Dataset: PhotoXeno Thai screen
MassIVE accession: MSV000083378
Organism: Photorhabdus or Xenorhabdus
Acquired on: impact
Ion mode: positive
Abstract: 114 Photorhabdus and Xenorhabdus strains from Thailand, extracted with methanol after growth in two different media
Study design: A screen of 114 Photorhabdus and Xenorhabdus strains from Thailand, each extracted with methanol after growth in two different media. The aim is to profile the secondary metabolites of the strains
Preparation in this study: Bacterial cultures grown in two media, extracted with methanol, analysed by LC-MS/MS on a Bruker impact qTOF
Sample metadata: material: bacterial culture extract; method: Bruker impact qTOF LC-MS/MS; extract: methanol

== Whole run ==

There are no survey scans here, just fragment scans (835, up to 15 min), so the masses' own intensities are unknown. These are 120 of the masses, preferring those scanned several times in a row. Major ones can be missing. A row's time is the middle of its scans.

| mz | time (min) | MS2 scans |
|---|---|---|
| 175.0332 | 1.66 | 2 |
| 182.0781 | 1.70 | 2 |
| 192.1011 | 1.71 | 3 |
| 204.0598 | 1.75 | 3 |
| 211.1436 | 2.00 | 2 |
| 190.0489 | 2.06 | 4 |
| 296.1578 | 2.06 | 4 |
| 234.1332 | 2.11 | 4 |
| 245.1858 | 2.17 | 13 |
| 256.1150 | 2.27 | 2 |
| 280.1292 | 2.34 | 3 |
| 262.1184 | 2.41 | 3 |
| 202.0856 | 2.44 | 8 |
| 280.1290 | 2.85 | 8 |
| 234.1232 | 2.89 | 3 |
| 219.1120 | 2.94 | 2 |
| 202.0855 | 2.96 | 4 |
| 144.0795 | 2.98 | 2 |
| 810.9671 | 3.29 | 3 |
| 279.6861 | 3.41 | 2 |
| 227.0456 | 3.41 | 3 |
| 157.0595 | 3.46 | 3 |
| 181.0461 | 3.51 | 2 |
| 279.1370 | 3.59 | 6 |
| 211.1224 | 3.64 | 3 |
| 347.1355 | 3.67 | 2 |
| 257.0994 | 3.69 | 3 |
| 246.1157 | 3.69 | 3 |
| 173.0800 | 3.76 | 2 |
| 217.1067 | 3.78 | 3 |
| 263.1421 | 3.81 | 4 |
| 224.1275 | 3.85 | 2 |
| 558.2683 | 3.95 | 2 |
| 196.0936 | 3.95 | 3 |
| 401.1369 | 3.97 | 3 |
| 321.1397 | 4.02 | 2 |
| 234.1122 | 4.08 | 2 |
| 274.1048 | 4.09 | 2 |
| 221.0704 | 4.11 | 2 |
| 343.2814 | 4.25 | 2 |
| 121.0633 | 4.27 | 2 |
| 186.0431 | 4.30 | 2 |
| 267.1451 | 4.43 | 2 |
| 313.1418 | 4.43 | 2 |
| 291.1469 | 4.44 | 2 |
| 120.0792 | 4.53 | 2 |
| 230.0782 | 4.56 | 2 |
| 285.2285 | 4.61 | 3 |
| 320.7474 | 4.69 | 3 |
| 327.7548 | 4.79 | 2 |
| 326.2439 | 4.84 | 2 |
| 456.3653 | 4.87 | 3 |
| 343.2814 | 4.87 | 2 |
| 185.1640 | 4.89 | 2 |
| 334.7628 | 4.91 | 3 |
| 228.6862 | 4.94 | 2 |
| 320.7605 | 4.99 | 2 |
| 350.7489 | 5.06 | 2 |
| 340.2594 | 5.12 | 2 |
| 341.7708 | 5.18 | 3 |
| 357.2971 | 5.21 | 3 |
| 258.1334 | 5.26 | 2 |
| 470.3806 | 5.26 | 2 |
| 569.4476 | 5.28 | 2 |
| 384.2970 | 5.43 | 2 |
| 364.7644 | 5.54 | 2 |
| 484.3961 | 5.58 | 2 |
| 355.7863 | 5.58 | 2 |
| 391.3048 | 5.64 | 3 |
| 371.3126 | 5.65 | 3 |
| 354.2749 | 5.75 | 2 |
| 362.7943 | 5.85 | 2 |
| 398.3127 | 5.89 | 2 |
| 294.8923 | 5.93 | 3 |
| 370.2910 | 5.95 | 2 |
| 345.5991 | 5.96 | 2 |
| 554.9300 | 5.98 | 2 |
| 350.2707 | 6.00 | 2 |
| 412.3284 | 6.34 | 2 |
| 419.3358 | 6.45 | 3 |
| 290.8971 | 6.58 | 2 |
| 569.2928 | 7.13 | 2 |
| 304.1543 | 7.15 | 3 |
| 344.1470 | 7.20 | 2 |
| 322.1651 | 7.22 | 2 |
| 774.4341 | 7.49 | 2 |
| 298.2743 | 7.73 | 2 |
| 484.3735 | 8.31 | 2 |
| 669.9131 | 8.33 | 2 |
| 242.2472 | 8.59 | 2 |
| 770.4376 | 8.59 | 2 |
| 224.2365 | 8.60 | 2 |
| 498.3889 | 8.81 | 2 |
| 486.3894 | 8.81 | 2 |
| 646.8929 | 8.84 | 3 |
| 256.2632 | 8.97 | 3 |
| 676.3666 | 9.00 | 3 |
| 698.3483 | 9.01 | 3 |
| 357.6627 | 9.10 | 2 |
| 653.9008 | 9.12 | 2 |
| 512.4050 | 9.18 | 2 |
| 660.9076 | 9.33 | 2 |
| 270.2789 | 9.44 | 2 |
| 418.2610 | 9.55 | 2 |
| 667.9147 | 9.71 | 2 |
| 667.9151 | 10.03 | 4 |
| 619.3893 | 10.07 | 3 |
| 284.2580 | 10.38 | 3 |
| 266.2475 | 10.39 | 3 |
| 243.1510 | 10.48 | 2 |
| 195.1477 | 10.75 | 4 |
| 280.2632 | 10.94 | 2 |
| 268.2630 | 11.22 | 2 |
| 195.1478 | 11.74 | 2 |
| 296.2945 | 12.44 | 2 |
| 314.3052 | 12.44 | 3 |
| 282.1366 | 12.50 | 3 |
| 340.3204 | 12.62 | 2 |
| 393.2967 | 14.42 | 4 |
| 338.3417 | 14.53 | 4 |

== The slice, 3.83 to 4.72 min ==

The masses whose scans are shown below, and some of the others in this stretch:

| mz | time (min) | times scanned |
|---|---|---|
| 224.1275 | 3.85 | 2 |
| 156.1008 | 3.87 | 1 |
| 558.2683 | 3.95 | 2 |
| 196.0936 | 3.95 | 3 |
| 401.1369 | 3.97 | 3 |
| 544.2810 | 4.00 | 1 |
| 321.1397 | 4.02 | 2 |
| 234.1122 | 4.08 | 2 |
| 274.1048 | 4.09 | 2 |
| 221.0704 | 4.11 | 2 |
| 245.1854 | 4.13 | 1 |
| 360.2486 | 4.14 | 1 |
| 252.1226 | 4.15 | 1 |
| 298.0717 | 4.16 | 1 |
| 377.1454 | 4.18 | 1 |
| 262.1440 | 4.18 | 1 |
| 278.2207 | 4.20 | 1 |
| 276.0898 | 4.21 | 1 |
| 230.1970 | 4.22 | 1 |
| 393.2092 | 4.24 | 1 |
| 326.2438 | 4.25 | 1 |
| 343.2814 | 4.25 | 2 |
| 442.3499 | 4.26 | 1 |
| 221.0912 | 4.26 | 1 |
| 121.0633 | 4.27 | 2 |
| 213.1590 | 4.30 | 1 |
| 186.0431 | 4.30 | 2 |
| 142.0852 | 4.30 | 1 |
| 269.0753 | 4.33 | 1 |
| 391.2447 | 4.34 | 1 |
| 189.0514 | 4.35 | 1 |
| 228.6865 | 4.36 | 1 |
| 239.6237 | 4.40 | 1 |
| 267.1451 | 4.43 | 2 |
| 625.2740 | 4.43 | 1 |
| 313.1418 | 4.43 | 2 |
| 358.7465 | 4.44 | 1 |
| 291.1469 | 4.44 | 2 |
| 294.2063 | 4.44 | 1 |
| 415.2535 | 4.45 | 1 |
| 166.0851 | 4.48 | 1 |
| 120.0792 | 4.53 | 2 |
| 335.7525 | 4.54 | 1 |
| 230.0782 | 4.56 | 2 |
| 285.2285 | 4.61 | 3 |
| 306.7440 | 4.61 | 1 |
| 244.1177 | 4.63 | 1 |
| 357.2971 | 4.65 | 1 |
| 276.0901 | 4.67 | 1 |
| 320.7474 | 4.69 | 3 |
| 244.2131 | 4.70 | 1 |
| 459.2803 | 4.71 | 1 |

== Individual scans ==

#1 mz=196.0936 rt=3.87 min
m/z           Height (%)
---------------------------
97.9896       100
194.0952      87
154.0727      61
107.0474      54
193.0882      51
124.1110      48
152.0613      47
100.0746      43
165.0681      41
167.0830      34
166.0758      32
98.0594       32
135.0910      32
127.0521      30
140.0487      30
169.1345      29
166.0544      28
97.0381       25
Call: Ion formula probably C8H15NNaO3+. Another ion of the same compound would help confirm this. Much of the strong signal is not assigned to this ion.

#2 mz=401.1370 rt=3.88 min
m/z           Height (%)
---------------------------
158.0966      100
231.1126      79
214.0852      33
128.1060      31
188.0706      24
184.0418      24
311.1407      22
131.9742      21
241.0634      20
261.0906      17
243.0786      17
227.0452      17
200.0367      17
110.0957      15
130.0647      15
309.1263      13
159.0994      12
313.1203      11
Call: Formula candidates: C17H25N2O7S+ 0.14.

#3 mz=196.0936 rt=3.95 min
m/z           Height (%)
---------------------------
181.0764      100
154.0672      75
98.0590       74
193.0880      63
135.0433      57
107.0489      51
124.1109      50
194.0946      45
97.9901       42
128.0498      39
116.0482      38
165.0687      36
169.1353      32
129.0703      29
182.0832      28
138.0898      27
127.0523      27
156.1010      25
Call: Ion formula probably C8H15NNaO3+. Another ion of the same compound would help confirm this. Much of the strong signal is not assigned to this ion.

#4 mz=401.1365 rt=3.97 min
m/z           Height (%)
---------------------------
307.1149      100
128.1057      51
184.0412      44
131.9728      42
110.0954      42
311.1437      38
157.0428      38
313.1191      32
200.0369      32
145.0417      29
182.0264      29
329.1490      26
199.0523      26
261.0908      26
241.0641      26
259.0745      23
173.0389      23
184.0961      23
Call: Formula candidates: C17H25N2O7S+ 0.29.

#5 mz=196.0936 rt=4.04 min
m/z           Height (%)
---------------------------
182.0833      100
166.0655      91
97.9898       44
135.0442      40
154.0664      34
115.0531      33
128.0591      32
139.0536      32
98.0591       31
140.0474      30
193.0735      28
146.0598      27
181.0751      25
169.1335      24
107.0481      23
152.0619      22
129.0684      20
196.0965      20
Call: The ion is C8H15NNaO3+. Another ion of the same compound would help confirm this. Much of the strong signal is not assigned to this ion.

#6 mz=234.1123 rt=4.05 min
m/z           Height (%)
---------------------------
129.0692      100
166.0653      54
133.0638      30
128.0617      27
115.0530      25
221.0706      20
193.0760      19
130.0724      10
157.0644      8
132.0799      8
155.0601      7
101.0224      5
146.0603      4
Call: Ion C13H16NO3+, likely [M+H]+ of C13H15NO3; structure open.
Assigned peaks:
- 101.0224 C4H5O3+
- 115.0530 C9H7+
- 129.0692 C10H9+
- 132.0799 C9H10N+
- 133.0638 C9H9O+
- 146.0603 C9H8NO+ (C4H8O2 lost)
- 157.0644 C11H9O+ (C2H7NO2 lost)
- 166.0653 C12H8N+

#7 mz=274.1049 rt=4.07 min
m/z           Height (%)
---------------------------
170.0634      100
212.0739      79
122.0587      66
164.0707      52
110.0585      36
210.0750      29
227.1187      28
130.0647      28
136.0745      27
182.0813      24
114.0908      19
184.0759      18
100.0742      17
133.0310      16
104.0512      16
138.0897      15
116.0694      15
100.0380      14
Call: Reads as metal adduct ion.

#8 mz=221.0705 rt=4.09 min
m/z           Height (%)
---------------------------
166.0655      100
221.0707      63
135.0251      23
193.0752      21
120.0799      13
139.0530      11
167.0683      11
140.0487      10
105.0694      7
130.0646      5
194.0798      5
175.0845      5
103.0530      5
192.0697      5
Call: Ion C14H9N2O+, likely [M+H]+ of C14H8N2O; structure open.
Chance of each structure for C14H8N2O [M+H]+:
- Canthin-6-one, O=c1ccc2nccc3c4ccccc4n1c23, p=0.25
- not listed, p=0.75
Assigned peaks:
- 139.0530 C11H7+ (C3H2N2O lost)
- 140.0487 C10H6N+ (C4H3NO lost)
- 166.0655 C12H8N+ (C2HNO lost)
- 193.0752 C13H9N2+ (CO lost)
- 221.0707 C14H9N2O+ precursor

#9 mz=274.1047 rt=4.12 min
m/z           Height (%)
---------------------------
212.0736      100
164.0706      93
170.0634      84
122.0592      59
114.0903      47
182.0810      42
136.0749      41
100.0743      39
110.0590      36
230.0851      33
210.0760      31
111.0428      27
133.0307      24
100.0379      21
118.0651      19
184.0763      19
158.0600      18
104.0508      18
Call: Ion C13H17NNaO4+, likely [M+Na]+ of C13H17NO4; structure open. Another ion of the same compound would help confirm this.
Assigned peaks:
- 100.0743 C5H10NO+
- 110.0590 C6H8NO+
- 114.0903 C6H12NO+
- 118.0651 C8H8N+
- 122.0592 C7H8NO+
- 136.0749 C8H10NO+
- 158.0600 C10H8NO+
- 164.0706 C9H10NO2+
- 182.0810 C9H12NO3+ (C4H5NaO lost)
- 184.0763 C12H10NO+
- 210.0760 C10H12NO4+ (C3H5Na lost)

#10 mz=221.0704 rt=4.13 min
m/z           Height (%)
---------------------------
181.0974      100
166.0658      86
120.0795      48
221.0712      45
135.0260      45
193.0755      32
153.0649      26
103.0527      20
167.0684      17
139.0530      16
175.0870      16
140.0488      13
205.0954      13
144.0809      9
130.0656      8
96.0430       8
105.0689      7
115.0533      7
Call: Ion formula probably C14H9N2O+. A better scan would help confirm this. Much of the strong signal is not assigned to this ion.

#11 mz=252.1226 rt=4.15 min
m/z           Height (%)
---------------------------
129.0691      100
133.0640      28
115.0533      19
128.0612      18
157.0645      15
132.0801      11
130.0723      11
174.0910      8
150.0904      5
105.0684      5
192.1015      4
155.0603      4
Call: Comes out with scan 9, and together they fit one molecule, C13H17NO4, as [M+Na]+ there and [M+H]+ here. That would make the ion C13H18NO4+.
Chance of each structure for C13H17NO4 [M+H]+:
- 4-acetamido-3-hydroxy-5-phenylpentanoic acid, CC(=O)NC(Cc1ccccc1)C(O)CC(=O)O, p=0.26
- 3-amino-4,5-dihydroxy-7-phenylhept-6-enoic acid, NC(CC(=O)O)C(O)C(O)C=Cc1ccccc1, p=0.03
- not listed, p=0.71
Assigned peaks:
- 105.0684 C8H9+
- 115.0533 C9H7+
- 129.0691 C10H9+
- 132.0801 C9H10N+
- 133.0640 C9H9O+
- 150.0904 C9H12NO+
- 157.0645 C11H9O+
- 174.0910 C11H12NO+ (C2H6O3 lost)
- 192.1015 C11H14NO2+ (C2H4O2 lost)

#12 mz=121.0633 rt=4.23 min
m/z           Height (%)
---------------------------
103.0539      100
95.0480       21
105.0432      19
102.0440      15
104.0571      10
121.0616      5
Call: The ion is C8H9O+.
Assigned peaks:
- 95.0480 C6H7O+ (C2H2 lost)
- 103.0539 C8H7+ (H2O lost)

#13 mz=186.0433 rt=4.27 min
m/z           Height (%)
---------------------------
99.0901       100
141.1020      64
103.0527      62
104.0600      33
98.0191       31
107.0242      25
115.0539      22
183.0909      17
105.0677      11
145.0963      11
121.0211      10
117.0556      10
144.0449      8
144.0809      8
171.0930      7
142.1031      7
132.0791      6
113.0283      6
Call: No confident match or formula.

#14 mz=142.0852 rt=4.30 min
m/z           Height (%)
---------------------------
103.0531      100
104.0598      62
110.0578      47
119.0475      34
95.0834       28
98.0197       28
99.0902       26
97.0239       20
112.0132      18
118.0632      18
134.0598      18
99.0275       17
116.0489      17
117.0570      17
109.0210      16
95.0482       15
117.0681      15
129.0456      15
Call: Ion formula probably C7H12NO2+. Much of the strong signal is not assigned to this ion.

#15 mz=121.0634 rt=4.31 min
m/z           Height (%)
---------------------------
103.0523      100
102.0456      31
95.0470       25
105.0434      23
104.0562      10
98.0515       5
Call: The ion is C8H9O+.
Assigned peaks:
- 95.0470 C6H7O+ (C2H2 lost)
- 103.0523 C8H7+ (H2O lost)

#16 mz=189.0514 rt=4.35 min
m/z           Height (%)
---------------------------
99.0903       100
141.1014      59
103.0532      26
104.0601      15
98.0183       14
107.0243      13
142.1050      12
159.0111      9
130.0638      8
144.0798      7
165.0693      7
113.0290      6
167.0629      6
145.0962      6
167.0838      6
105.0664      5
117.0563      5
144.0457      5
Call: The ion is C9H10NaO3+. Another ion of the same compound would help confirm this. Much of the strong signal is not assigned to this ion.

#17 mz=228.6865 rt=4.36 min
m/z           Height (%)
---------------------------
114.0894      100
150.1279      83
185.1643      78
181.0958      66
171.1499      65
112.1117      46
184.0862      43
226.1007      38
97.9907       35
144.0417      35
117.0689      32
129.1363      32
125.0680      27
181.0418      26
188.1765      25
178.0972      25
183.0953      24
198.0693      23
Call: No confident match or formula.

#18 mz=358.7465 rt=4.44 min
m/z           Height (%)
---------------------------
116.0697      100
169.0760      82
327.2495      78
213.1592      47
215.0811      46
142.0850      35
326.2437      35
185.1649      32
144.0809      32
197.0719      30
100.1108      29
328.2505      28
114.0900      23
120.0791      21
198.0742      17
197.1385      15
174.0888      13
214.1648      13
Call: Fragments with one fitting formula: 116.0697 C5H10NO2+, 100.1108 C6H14N+.

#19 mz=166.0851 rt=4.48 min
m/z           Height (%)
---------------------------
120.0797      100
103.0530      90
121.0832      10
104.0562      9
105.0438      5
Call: Likely Phenylalanine, NC(Cc1ccccc1)C(=O)O (C9H11NO2, [M+H]+).
Chance of each structure for C9H11NO2 [M+H]+:
- Phenylalanine, NC(Cc1ccccc1)C(=O)O, p=0.76
- not listed, p=0.24
Assigned peaks:
- 103.0530 C8H7+ (CH5NO2 lost)
- 120.0797 C8H10N+ phenylalanine immonium

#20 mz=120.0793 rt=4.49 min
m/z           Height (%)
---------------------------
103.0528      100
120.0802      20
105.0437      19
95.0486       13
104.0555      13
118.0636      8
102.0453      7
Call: The ion is C8H10N+. May be an in-source fragment.
Assigned peaks:
- 103.0528 C8H7+ (NH3 lost)
- 120.0802 C8H10N+ precursor

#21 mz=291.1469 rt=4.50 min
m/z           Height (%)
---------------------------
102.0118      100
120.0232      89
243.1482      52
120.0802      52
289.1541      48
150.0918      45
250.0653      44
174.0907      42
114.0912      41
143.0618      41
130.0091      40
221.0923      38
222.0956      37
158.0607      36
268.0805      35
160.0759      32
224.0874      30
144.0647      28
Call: Not annotated.

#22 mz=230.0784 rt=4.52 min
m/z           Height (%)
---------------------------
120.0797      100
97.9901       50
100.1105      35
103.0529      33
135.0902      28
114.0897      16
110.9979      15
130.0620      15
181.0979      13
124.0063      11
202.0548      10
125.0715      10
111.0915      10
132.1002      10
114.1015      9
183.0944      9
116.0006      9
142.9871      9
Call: The ion is C11H13NNaO3+. Another ion of the same compound would help confirm this.

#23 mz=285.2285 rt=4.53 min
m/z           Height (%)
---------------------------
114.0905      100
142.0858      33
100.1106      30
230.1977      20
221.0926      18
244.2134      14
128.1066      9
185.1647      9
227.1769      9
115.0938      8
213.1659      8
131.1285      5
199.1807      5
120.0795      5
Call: Fragments with one fitting formula: 131.1285 C5H15N4+, 100.1106 C6H14N+.

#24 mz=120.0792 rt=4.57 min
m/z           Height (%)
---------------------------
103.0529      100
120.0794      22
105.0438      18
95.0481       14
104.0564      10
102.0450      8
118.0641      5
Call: The ion is C8H10N+.
Assigned peaks:
- 103.0529 C8H7+ (NH3 lost)
- 120.0794 C8H10N+ precursor

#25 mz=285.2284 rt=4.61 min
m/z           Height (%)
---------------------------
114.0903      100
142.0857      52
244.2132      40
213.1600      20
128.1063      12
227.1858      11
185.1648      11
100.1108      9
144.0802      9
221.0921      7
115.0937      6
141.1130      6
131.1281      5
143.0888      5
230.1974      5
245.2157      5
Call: Fragments with one fitting formula: 131.1281 C5H15N4+, 100.1108 C6H14N+.

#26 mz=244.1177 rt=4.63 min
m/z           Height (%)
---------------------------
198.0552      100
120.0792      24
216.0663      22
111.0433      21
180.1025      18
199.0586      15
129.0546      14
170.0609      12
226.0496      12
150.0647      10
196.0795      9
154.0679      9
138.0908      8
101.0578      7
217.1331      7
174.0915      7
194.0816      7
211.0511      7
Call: Ion formula probably C11H18NO5+. A better scan would help confirm this. Much of the strong signal is not assigned to this ion.

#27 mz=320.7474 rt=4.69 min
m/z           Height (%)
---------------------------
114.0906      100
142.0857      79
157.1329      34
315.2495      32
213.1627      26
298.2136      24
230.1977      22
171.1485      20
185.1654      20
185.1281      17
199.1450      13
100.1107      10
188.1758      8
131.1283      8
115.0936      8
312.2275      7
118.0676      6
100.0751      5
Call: Fragments with one fitting formula: 100.1107 C6H14N+.

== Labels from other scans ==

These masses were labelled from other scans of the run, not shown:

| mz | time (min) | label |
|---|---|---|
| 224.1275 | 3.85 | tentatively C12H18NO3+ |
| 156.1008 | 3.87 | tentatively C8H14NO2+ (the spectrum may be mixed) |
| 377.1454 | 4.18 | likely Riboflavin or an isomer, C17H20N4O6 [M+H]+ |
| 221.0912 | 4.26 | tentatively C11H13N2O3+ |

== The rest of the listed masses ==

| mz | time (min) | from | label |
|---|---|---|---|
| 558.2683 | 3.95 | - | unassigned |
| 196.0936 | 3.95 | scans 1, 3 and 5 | tentatively C8H15NNaO3+ (the spectrum may be mixed) |
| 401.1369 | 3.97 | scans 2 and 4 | unassigned |
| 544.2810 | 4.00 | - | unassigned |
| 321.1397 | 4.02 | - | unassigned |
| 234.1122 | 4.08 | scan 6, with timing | probably [M+H-H2O]+ of the molecule that gives 252.1226 (C13H17NO4) |
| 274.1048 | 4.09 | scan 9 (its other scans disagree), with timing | probably [M+Na]+ of the molecule that gives 252.1226 (C13H17NO4) |
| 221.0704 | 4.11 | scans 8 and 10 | probably C14H8N2O [M+H]+ |
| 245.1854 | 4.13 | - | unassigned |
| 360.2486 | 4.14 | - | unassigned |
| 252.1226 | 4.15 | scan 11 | probably C13H17NO4 [M+H]+ |
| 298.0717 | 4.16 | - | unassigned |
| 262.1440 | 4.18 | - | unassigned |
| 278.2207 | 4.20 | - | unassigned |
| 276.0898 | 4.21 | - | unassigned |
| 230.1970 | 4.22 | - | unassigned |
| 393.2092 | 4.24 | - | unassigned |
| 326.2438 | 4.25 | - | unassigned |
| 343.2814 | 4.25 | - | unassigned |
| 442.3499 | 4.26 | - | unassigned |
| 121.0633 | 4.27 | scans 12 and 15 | C8H9O+ |
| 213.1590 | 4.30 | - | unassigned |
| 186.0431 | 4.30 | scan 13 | unassigned |
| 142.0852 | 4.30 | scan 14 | tentatively C7H12NO2+ (the spectrum may be mixed) |
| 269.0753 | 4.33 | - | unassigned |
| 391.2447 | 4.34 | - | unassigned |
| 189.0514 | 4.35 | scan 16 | probably C9H10NaO3+ (the spectrum may be mixed) |
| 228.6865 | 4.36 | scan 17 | unassigned |
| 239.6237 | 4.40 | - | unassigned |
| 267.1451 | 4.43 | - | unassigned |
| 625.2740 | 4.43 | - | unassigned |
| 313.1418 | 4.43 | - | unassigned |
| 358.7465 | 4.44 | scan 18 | unassigned |
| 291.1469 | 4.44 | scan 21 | unassigned |
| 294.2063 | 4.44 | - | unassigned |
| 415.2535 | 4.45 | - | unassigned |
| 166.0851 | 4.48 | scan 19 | likely Phenylalanine, C9H11NO2 [M+H]+ |
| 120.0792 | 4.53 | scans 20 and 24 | C8H10N+ |
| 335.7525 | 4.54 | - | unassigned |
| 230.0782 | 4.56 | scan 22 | probably C11H13NNaO3+ |
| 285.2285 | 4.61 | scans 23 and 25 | unassigned |
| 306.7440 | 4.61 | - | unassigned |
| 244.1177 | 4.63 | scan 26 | tentatively C11H18NO5+ (the spectrum may be mixed) |
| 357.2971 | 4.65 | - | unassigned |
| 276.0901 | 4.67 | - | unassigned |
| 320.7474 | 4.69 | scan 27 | unassigned |
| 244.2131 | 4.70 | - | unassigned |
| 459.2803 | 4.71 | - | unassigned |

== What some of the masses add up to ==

- At 4.15 min, 3 masses probably come from one molecule, C13H17NO4: 252.1226 [M+H]+, 274.1048 [M+Na]+ and 234.1122 [M+H-H2O]+.